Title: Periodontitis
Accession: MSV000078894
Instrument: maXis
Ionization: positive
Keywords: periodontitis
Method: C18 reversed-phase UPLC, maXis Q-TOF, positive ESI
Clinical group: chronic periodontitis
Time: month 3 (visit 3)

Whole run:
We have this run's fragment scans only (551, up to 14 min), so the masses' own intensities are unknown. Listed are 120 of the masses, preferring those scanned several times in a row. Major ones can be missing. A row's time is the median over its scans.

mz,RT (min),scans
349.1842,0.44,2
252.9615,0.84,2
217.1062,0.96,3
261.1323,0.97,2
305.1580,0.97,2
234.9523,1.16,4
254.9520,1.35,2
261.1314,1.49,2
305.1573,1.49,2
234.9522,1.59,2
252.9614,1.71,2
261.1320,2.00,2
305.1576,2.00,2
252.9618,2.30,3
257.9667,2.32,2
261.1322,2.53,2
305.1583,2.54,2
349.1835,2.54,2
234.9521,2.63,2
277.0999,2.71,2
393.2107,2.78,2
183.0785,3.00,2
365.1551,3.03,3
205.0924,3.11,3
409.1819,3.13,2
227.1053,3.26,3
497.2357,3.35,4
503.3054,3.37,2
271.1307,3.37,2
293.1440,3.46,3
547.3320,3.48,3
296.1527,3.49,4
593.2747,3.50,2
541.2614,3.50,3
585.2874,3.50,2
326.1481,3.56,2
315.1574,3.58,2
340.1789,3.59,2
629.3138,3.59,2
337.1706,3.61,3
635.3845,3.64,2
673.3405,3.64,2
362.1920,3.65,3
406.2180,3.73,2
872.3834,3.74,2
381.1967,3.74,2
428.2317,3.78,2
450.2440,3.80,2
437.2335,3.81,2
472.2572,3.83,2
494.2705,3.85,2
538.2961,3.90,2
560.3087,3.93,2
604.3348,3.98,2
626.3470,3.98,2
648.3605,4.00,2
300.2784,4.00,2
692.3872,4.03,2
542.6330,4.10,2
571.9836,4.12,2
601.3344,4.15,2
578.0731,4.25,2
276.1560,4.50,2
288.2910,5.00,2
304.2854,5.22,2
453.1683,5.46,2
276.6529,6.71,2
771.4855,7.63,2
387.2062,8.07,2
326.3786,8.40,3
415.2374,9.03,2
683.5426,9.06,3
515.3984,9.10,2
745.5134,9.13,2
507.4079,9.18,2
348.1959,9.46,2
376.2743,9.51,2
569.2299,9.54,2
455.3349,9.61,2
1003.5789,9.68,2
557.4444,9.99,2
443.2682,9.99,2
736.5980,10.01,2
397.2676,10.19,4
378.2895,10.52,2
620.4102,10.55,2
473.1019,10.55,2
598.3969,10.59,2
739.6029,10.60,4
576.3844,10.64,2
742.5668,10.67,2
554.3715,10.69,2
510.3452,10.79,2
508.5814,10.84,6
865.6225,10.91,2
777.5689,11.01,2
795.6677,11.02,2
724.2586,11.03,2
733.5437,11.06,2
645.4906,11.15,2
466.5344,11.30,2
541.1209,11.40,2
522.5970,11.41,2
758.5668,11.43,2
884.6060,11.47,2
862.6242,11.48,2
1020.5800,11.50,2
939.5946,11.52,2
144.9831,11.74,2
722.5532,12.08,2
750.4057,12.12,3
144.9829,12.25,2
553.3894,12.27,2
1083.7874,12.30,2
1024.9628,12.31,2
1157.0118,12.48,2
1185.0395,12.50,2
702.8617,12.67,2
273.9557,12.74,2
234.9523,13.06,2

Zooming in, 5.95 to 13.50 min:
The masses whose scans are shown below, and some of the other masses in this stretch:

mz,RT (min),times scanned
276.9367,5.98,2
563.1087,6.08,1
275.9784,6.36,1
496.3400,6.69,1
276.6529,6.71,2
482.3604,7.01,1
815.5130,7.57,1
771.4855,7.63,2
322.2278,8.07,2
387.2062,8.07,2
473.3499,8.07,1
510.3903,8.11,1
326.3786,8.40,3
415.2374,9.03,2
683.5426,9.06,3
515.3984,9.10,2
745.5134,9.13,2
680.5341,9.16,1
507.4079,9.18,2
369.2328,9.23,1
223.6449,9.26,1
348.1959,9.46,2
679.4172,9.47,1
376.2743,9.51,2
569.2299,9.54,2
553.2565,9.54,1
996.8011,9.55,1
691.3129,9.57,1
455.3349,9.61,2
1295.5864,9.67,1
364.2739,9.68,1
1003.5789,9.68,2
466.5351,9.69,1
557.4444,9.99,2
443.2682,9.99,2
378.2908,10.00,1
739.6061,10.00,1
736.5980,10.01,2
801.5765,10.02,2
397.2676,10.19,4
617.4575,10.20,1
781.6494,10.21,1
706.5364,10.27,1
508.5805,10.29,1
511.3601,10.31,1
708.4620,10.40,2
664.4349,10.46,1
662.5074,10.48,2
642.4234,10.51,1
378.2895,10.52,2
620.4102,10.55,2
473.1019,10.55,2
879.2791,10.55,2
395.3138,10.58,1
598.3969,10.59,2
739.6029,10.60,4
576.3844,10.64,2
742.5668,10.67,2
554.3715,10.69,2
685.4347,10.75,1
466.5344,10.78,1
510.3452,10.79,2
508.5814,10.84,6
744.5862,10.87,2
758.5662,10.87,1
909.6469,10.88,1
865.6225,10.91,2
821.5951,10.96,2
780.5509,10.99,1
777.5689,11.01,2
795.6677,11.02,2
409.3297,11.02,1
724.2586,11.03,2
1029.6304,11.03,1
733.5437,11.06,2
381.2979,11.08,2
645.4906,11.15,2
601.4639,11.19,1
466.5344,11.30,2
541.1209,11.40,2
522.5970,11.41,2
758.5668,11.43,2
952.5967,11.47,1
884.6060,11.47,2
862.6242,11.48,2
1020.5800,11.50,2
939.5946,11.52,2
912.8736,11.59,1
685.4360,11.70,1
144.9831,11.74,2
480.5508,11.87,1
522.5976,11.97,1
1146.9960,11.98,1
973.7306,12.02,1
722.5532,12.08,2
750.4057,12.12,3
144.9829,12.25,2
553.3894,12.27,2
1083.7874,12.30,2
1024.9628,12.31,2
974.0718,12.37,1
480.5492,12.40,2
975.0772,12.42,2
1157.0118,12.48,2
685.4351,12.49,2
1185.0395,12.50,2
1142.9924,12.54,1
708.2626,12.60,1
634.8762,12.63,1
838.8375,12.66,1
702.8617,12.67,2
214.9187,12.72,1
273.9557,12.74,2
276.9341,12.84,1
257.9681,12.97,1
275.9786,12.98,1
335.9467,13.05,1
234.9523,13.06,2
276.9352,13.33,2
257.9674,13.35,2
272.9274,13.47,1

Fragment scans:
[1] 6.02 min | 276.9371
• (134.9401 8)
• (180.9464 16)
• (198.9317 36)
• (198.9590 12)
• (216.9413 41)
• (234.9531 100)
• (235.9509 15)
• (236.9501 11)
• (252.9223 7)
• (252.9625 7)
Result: Likely inorganic or metal-containing ion. (p = 0.80)

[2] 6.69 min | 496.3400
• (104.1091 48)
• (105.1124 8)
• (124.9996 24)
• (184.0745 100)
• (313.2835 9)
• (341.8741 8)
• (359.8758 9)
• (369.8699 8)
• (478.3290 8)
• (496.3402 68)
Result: Composition C24H51NO7P+; not identified further. (p = 1.00).
Fragment ions: 124.9996 C2H6O4P+ | 478.3290 C24H49NO6P+ (loss of H2O) | 496.3402 precursor

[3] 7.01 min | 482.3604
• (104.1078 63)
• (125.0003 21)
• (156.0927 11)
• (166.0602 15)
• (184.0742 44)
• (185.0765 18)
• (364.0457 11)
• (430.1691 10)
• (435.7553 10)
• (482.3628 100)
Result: Tentative composition C24H53NO6P+. Another ion of the same compound would help confirm this.

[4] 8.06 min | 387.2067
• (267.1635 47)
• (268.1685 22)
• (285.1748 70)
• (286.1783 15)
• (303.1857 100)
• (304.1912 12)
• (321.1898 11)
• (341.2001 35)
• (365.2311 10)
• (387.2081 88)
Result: Ion C22H28FN2O3+; neutral C22H27FN2O3, RDBE 10; structure open.
Fragment ions: 285.1748 C18H22FN2+ | 387.2081 precursor

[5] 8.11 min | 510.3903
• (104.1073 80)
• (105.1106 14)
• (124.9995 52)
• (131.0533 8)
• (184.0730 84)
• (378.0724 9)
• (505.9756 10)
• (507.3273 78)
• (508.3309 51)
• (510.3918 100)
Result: Tentatively the lipid LPC O-18:0 (C26H56NO6P, [M+H]+). (p = 0.62).
Fragment ions: 104.1073 C5H14NO+ | 124.9995 C2H6O4P+ | 184.0730 C5H15NO4P+ | 510.3918 precursor

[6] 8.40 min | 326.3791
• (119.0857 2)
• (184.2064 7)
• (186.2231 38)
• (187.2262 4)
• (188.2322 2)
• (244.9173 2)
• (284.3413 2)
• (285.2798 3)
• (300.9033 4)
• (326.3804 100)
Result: Didecyl-dimethylammonium, CCCCCCCCCC[N+](C)(C)CCCCCCCCCC or a close isomer (C22H48N, [M]+). (p = 1.00).
Structure candidates for C22H48N [M]+, most likely first: Didecyl-dimethylammonium, CCCCCCCCCC[N+](C)(C)CCCCCCCCCC (43%) | something else (57%)
Fragment ions: 184.2064 C12H26N+ | 186.2231 C12H28N+ | 326.3804 precursor

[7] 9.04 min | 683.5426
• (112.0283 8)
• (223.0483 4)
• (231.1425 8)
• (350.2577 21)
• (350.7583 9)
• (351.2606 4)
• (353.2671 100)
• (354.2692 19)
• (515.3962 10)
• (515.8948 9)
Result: Composition C38H76NaO8+; not identified further. (p = 0.99)

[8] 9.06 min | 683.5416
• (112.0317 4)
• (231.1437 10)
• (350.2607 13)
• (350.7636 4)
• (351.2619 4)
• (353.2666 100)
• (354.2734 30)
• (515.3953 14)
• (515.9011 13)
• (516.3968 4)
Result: Composition C38H76NaO8+; not identified further. (p = 0.99)

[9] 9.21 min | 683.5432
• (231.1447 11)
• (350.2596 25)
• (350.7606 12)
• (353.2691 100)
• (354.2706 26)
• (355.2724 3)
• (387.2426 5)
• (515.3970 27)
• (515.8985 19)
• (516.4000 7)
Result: Composition C38H76NaO8+; not identified further. (p = 0.99)

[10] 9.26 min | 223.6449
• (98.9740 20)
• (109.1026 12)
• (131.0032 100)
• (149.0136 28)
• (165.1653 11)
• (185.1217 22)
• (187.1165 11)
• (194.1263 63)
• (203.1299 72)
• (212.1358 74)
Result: No confident formula. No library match.

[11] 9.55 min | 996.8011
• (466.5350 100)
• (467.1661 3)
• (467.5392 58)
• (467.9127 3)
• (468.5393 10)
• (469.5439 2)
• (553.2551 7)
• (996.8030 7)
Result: Tentative composition C65H106NO6+. (p = 0.81).
Fragment ions: 466.5350 C32H68N+ | 996.8030 precursor

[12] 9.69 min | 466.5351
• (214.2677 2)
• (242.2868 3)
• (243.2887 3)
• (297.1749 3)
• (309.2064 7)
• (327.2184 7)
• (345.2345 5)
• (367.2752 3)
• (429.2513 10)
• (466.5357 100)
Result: Tentative composition C32H68N+. This scan alone may not settle the call.

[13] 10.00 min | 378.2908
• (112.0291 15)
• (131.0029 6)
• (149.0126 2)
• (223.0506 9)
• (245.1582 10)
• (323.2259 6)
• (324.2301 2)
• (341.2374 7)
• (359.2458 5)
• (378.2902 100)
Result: No confident formula. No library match.

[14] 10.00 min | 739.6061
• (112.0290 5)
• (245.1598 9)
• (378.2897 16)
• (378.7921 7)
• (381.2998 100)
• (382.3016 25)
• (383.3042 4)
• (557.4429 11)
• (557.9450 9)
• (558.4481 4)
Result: Composition C42H84NaO8+; not identified further. (p = 0.97)

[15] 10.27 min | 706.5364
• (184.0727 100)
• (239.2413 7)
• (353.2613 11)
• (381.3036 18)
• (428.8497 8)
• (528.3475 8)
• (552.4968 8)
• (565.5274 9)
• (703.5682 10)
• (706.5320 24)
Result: PC 30:0, C38H76NO8P, [M+H]+; phosphatidylcholine by its class-specific fragments.
Fragment ions: 184.0727 C5H15NO4P+ | 706.5320 precursor

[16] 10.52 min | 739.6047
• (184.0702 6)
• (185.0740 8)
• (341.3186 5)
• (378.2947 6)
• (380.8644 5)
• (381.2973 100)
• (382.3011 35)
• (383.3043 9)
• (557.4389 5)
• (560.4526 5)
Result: Composition C42H84NaO8+; not identified further. (p = 0.97)

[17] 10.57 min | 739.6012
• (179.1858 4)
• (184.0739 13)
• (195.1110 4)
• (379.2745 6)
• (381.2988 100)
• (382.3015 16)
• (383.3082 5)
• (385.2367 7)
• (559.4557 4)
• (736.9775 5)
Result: Composition C42H84NaO8+; not identified further. (p = 0.96)

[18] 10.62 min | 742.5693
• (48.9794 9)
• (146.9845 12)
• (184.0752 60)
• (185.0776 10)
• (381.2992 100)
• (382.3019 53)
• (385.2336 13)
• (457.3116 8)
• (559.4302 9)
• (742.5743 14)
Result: Tentatively the lipid PC O-34:3 (C42H80NO7P, [M+H]+). This scan alone may not settle the call. (p = 0.59).
Fragment ions: 146.9845 C4H4O4P+ | 381.2992 C23H41O4+ | 457.3116 C25H46O5P+ | 742.5743 precursor

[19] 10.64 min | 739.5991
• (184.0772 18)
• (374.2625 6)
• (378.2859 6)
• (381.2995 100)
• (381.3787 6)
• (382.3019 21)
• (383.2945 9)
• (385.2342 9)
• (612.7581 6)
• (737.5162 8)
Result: Composition C42H84NaO8+; not identified further. (p = 0.96)

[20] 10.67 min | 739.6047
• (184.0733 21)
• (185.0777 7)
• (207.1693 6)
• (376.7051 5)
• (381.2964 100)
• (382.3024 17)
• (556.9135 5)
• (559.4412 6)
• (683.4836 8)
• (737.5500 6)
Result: Composition C42H84NaO8+; not identified further. (p = 0.96)

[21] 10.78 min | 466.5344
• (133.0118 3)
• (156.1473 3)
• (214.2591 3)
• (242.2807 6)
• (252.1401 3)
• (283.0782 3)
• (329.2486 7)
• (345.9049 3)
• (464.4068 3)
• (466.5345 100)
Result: Composition C32H68N+; not identified further. This scan alone may not settle the call.

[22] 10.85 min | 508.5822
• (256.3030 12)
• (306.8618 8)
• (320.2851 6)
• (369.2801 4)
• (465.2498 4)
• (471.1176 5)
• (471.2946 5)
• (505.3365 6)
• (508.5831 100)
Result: Tentative composition C35H74N+.

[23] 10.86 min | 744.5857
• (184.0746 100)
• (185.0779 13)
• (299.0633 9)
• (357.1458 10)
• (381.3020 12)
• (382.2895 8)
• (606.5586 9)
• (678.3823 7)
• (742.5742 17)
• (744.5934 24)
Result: Tentatively the lipid PC O-34:2 (C42H82NO7P, [M+H]+). (p = 0.53).
Fragment ions: 381.3020 C23H41O4+ | 606.5586 C35H77NO4P+ | 744.5934 precursor

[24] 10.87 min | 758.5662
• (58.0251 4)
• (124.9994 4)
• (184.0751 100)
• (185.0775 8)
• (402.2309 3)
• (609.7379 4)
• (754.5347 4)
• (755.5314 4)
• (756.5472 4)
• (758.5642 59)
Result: [M+H]+ of PC 34:2, C42H80NO8P (rule-based lipid annotation).
Fragment ions: 124.9994 C2H6O4P+ | 758.5642 precursor

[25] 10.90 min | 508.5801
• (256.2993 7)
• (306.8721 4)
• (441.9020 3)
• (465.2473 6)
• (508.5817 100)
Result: Tentative composition C35H74N+.

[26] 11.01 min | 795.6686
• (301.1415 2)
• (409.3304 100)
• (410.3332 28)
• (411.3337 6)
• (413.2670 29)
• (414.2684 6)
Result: Tentative composition C46H92NaO8+. (p = 0.66)

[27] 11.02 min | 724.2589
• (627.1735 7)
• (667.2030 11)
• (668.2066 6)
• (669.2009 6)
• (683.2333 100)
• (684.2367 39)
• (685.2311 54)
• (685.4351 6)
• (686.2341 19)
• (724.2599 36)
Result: Ranked ion formulas (unconfirmed): C37H42NO14+ 0.18. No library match.

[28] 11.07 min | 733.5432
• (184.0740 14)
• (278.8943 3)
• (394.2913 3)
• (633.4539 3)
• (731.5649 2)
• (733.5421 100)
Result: Ranked ion formulas (unconfirmed): C40H77O11+ 0.11. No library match.

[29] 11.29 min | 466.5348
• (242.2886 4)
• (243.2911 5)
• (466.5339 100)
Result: Tentative composition C32H68N+. This scan alone may not settle the call.

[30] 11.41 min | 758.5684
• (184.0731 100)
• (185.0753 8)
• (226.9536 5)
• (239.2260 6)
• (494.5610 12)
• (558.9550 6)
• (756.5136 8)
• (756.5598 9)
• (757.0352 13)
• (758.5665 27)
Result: Level 3: PC 34:2 | C42H80NO8P | [M+H]+.
Fragment ions: 184.0731 C5H15NO4P+ | 758.5665 precursor

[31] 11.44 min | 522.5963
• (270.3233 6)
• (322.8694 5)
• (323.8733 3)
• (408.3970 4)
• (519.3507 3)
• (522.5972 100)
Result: Tentative composition C36H76N+.

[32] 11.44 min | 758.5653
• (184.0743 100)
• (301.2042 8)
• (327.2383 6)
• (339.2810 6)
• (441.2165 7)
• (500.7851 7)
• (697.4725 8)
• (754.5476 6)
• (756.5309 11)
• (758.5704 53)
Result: Level 3: PC 34:2 | C42H80NO8P | [M+H]+.

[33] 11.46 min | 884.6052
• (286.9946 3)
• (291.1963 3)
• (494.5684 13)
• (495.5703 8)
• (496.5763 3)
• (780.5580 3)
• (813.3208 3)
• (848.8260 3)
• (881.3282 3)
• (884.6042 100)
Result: Probably Hex2Cer 34:1;O2, C46H87NO13, as [M+Na]+. This scan alone may not settle the call. (p = 0.73).
Fragment ions: 494.5684 C34H72N+ | 884.6042 precursor

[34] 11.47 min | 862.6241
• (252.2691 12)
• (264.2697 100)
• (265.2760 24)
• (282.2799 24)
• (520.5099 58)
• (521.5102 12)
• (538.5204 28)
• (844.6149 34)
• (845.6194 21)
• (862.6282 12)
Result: Appears at about the same time as scan 33, and the two masses fit one molecule, C46H87NO13, as [M+Na]+ there and [M+H]+ here. C46H87NO13, [M+H]+: Hex2Cer 18:1;O2/16:0 or an isomer (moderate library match).
Fragment ions: 252.2691 C17H34N+ | 264.2697 C18H34N+ | 282.2799 C18H36NO+ | 520.5099 C34H66NO2+ | 538.5204 C34H68NO3+ | 844.6149 C46H86NO12+ (loss of H2O) | 862.6282 precursor

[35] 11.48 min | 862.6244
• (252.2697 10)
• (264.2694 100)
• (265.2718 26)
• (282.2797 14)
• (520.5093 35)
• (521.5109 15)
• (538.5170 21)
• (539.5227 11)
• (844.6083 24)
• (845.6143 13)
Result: Elutes with scan 33, and together they fit one molecule, C46H87NO13, as [M+Na]+ there and [M+H]+ here. C46H87NO13, seen as [M+H]+: Hex2Cer 18:1;O2/16:0. Double-bond positions are not determined.
Fragment ions: 252.2697 C17H34N+ | 264.2694 C18H34N+ | 282.2797 C18H36NO+ | 520.5093 C34H66NO2+ | 538.5170 C34H68NO3+

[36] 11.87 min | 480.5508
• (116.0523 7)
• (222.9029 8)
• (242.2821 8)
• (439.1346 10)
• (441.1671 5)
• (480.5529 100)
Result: Tentative composition C33H70N+.

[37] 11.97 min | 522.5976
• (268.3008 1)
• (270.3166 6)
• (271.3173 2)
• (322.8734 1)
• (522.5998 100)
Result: Composition C36H76N+; not identified further. (p = 0.98).
Fragment ions: 268.3008 C18H38N+ | 270.3166 C18H40N+ | 522.5998 precursor

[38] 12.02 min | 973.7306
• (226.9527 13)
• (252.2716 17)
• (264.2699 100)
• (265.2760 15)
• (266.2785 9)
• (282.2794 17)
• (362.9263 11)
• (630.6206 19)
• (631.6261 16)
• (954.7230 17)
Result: Tentatively the lipid Hex2Cer 42:2;O2 (C54H101NO13, [M+H]+). What was isolated is the M+1 isotope of that ion. (p = 0.69)

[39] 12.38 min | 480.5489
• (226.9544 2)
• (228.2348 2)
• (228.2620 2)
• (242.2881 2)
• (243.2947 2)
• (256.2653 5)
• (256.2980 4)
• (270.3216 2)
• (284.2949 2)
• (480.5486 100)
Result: Tentative composition C33H70N+. This scan alone may not settle the call.

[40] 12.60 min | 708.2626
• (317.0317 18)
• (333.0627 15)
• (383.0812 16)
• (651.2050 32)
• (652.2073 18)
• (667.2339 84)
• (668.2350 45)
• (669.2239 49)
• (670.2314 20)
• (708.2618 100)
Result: Ranked ion formulas (unconfirmed): C35H43NNaO13+ 0.09. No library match.

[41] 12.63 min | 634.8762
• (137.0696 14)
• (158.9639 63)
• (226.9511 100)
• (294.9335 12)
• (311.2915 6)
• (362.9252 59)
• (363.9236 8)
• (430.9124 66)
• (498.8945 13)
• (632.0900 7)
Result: Likely salt cluster ion. (p = 0.80)

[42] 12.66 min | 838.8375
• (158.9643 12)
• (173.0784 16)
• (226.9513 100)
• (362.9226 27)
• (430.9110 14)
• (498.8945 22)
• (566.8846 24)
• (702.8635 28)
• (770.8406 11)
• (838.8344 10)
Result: Likely salt cluster ion. (p = 0.77)

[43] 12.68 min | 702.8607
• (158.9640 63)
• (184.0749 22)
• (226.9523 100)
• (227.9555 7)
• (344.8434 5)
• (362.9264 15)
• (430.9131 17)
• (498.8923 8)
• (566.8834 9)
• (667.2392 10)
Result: Likely salt cluster ion. This scan alone may not settle the call. (p = 0.89)

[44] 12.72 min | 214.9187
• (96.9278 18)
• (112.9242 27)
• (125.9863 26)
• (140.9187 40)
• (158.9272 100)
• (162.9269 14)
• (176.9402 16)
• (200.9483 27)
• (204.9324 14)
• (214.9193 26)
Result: Losses from the precursor: C2H2O3 to 140.9187. No confident formula. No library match.

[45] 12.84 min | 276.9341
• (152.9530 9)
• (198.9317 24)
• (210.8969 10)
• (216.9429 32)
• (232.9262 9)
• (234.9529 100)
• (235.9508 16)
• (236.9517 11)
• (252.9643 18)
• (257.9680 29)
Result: Likely inorganic or metal-containing ion. (p = 0.80)

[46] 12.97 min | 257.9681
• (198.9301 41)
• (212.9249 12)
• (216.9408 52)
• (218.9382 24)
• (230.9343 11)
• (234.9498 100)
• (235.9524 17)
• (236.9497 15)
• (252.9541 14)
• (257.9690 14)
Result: Likely inorganic or metal-containing ion. (p = 0.80)

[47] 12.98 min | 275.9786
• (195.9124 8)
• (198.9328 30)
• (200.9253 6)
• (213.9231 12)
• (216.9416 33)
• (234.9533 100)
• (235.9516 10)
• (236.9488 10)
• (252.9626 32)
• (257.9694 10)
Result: Likely inorganic or metal-containing ion. (p = 0.80)

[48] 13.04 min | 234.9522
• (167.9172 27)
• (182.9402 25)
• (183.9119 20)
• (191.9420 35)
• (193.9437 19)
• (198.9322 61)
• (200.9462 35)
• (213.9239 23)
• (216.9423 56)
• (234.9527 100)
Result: Losses from the precursor: H2O to 216.9423, 2 H2O to 198.9322. No confident formula. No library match.

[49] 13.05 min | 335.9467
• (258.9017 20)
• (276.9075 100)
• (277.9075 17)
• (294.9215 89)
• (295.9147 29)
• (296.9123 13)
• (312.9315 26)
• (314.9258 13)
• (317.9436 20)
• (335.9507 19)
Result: Likely inorganic or metal-containing ion. (p = 0.80)

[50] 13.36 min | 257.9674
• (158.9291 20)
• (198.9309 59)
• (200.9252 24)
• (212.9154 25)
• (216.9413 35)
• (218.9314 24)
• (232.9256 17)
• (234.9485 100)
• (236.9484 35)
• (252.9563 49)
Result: Likely inorganic or metal-containing ion. (p = 0.80)

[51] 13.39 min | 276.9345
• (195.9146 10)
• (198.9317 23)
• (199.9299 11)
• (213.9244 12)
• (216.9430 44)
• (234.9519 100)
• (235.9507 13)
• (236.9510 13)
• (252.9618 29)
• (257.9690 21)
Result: Likely inorganic or metal-containing ion. (p = 0.80)

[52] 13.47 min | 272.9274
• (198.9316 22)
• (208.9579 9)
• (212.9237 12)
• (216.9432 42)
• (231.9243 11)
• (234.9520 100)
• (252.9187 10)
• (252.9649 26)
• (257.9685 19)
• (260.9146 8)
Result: Likely inorganic or metal-containing ion. This scan alone may not settle the call. (p = 0.78)

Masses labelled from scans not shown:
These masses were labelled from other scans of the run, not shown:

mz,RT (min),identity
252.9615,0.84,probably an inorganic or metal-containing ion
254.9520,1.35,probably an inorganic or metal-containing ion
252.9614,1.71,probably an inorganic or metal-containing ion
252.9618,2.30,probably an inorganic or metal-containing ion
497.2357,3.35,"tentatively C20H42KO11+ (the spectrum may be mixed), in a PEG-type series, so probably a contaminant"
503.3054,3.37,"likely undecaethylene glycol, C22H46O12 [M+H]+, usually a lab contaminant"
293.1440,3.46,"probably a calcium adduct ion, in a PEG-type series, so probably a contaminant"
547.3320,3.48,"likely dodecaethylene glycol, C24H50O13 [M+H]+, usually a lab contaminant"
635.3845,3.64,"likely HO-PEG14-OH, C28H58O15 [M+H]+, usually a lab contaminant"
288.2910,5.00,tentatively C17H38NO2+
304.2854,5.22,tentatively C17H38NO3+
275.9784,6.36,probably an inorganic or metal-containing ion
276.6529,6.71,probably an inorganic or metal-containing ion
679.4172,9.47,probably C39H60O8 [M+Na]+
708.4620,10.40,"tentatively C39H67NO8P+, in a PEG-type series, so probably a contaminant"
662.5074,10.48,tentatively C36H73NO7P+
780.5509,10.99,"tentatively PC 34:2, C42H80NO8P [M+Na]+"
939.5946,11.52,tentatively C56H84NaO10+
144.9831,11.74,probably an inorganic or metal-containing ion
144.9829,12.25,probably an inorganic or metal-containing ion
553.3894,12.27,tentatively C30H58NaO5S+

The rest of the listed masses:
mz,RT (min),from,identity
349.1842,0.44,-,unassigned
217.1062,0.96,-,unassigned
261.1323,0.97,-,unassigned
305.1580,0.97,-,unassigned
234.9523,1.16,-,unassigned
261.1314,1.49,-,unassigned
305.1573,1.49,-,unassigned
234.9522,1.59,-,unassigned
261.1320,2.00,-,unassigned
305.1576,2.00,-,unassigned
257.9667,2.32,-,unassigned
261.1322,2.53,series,"probably a PEG-type polymer or detergent, one of a series with steps of C2H4O"
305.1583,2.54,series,"probably a PEG-type polymer or detergent, one of a series with steps of C2H4O"
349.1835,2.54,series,"probably a PEG-type polymer or detergent, one of a series with steps of C2H4O"
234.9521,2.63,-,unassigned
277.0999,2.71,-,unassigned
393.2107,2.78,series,"probably a PEG-type polymer or detergent, one of a series with steps of C2H4O"
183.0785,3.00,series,"probably a PEG-type polymer or detergent, one of a series with steps of C2H4O"
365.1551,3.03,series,"probably a PEG-type polymer or detergent, one of a series with steps of C2H4O"
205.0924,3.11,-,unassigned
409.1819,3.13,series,"probably a PEG-type polymer or detergent, one of a series with steps of C2H4O"
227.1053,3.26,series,"probably a PEG-type polymer or detergent, one of a series with steps of C2H4O"
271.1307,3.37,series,"probably a PEG-type polymer or detergent, one of a series with steps of C2H4O"
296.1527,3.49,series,"probably a PEG-type polymer or detergent, one of a series with steps of C2H4O"
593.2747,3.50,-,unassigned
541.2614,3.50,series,"probably a PEG-type polymer or detergent, one of a series with steps of C2H4O"
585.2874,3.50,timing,"probably [M+K]+ of the molecule that gives 547.3320 (likely dodecaethylene glycol), usually a lab contaminant"
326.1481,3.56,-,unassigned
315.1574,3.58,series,"probably a PEG-type polymer or detergent, one of a series with steps of C2H4O"
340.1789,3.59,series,"probably a PEG-type polymer or detergent, one of a series with steps of C2H4O"
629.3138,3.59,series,"probably a PEG-type polymer or detergent, one of a series with steps of C2H4O"
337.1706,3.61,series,"probably a PEG-type polymer or detergent, one of a series with steps of C2H4O"
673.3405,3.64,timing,"probably [M+K]+ of the molecule that gives 635.3845 (likely HO-PEG14-OH), usually a lab contaminant"
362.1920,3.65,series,"probably a PEG-type polymer or detergent, one of a series with steps of C2H4O"
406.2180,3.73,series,"probably a PEG-type polymer or detergent, one of a series with steps of C2H4O"
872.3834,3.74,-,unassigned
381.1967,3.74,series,"probably a PEG-type polymer or detergent, one of a series with steps of C2H4O"
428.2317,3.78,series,"probably a PEG-type polymer or detergent, one of a series with steps of C2H4O"
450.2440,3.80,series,"probably a PEG-type polymer or detergent, one of a series with steps of C2H4O"
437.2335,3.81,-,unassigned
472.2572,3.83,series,"probably a PEG-type polymer or detergent, one of a series with steps of C2H4O"
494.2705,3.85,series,"probably a PEG-type polymer or detergent, one of a series with steps of C2H4O"
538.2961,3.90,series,"probably a PEG-type polymer or detergent, one of a series with steps of C2H4O"
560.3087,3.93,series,"probably a PEG-type polymer or detergent, one of a series with steps of C2H4O"
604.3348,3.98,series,"probably a PEG-type polymer or detergent, one of a series with steps of C2H4O"
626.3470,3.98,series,"probably a PEG-type polymer or detergent, one of a series with steps of C2H4O"
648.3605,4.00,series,"probably a PEG-type polymer or detergent, one of a series with steps of C2H4O"
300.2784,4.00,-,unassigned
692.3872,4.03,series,"probably a PEG-type polymer or detergent, one of a series with steps of C2H4O"
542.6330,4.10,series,"probably a PEG-type polymer or detergent, one of a series with steps of C2H4O"
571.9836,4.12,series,"probably a PEG-type polymer or detergent, one of a series with steps of C2H4O"
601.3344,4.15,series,"probably a PEG-type polymer or detergent, one of a series with steps of C2H4O"
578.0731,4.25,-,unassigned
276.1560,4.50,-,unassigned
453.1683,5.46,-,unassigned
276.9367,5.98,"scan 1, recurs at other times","probably an inorganic or metal-containing ion (perhaps background, or a peak's tail)"
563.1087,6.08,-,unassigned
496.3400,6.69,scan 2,C24H51NO7P+
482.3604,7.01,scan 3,tentatively C24H53NO6P+
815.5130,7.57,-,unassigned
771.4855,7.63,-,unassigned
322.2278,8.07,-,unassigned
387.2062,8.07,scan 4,C22H28FN2O3+
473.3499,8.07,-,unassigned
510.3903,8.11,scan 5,"tentatively LPC O-18:0, C26H56NO6P [M+H]+"
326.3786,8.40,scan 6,"Didecyl-dimethylammonium or an isomer, C22H48N [M]+, usually a lab contaminant"
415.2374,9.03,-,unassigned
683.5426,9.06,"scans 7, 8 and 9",C38H76NaO8+
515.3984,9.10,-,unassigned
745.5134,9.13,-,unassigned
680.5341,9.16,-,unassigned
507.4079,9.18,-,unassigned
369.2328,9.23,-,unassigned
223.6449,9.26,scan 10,unassigned
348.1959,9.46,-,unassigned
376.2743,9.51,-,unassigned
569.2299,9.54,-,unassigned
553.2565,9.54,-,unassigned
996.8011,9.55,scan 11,tentatively C65H106NO6+
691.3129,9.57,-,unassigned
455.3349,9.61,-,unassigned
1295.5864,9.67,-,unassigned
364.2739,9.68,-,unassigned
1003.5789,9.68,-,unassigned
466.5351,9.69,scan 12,tentatively C32H68N+
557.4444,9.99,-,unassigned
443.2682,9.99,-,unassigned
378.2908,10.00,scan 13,unassigned
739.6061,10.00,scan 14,C42H84NaO8+
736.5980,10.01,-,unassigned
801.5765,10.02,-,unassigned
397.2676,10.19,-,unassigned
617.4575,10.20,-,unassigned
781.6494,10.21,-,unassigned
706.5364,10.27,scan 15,"PC 30:0, C38H76NO8P [M+H]+"
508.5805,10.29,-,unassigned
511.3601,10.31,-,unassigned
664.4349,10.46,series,"probably a PEG-type polymer or detergent, one of a series with steps of C2H4O"
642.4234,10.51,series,"probably a PEG-type polymer or detergent, one of a series with steps of C2H4O"
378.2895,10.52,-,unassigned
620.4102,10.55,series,"probably a PEG-type polymer or detergent, one of a series with steps of C2H4O"
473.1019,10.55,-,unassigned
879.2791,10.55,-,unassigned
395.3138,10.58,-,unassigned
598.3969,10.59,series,"probably a PEG-type polymer or detergent, one of a series with steps of C2H4O"
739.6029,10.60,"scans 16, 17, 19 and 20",C42H84NaO8+
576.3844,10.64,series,"probably a PEG-type polymer or detergent, one of a series with steps of C2H4O"
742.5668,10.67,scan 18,"tentatively PC O-34:3, C42H80NO7P [M+H]+"
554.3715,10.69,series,"probably a PEG-type polymer or detergent, one of a series with steps of C2H4O"
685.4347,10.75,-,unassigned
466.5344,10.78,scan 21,probably C32H68N+
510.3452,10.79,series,"probably a PEG-type polymer or detergent, one of a series with steps of C2H4O"
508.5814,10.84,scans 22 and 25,tentatively C35H74N+
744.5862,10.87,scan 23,"tentatively PC O-34:2, C42H82NO7P [M+H]+"
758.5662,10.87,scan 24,"PC 34:2, C42H80NO8P [M+H]+"
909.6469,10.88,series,"probably a PEG-type polymer or detergent, one of a series with steps of C2H4O"
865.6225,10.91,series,"probably a PEG-type polymer or detergent, one of a series with steps of C2H4O"
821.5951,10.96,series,"probably a PEG-type polymer or detergent, one of a series with steps of C2H4O"
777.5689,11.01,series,"probably a PEG-type polymer or detergent, one of a series with steps of C2H4O"
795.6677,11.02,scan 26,tentatively C46H92NaO8+
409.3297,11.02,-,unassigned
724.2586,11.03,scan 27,unassigned
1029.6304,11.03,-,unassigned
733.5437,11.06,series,"probably a PEG-type polymer or detergent, one of a series with steps of C2H4O"
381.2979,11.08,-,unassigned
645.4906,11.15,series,"probably a PEG-type polymer or detergent, one of a series with steps of C2H4O"
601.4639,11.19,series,"probably a PEG-type polymer or detergent, one of a series with steps of C2H4O"
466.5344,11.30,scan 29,tentatively C32H68N+
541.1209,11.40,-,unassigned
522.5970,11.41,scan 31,tentatively C36H76N+
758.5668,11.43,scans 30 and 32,"PC 34:2, C42H80NO8P [M+H]+"
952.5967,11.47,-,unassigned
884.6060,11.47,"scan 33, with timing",probably [M+Na]+ of the molecule that gives 862.6242 (putatively Hex2Cer 18:1;O2/16:0)
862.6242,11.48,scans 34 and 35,"putatively Hex2Cer 18:1;O2/16:0, C46H87NO13 [M+H]+"
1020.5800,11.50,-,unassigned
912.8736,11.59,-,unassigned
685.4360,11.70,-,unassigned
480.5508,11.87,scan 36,tentatively C33H70N+
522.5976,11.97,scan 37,C36H76N+
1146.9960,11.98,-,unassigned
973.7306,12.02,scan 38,perhaps an isotope peak of C54H102NO13+
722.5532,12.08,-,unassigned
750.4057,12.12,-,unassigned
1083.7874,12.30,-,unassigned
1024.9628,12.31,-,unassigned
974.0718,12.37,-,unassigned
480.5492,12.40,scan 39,tentatively C33H70N+
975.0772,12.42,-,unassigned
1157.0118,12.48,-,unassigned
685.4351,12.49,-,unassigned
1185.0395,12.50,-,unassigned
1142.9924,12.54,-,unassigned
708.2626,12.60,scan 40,unassigned
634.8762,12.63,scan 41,probably a salt cluster ion
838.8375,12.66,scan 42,probably a salt cluster ion
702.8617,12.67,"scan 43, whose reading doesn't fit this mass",unassigned
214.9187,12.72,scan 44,unassigned
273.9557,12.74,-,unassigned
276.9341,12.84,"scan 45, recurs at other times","probably an inorganic or metal-containing ion (perhaps background, or a peak's tail)"
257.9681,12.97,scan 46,probably an inorganic or metal-containing ion
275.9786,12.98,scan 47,probably an inorganic or metal-containing ion
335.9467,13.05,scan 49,probably an inorganic or metal-containing ion
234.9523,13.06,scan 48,unassigned
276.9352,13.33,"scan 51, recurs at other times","probably an inorganic or metal-containing ion (perhaps background, or a peak's tail)"
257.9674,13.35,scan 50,probably an inorganic or metal-containing ion
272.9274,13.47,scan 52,probably an inorganic or metal-containing ion

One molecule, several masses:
- At 3.48 min, 2 masses probably come from one molecule, likely dodecaethylene glycol (C24H50O13), usually a lab contaminant: 547.3320 [M+H]+ and 585.2874 [M+K]+.
- At 3.64 min, 2 masses probably come from one molecule, likely HO-PEG14-OH (C28H58O15), usually a lab contaminant: 635.3845 [M+H]+ and 673.3405 [M+K]+.
- At 11.48 min, 2 masses probably come from one molecule, putatively Hex2Cer 18:1;O2/16:0 (C46H87NO13): 862.6242 [M+H]+ and 884.6060 [M+Na]+.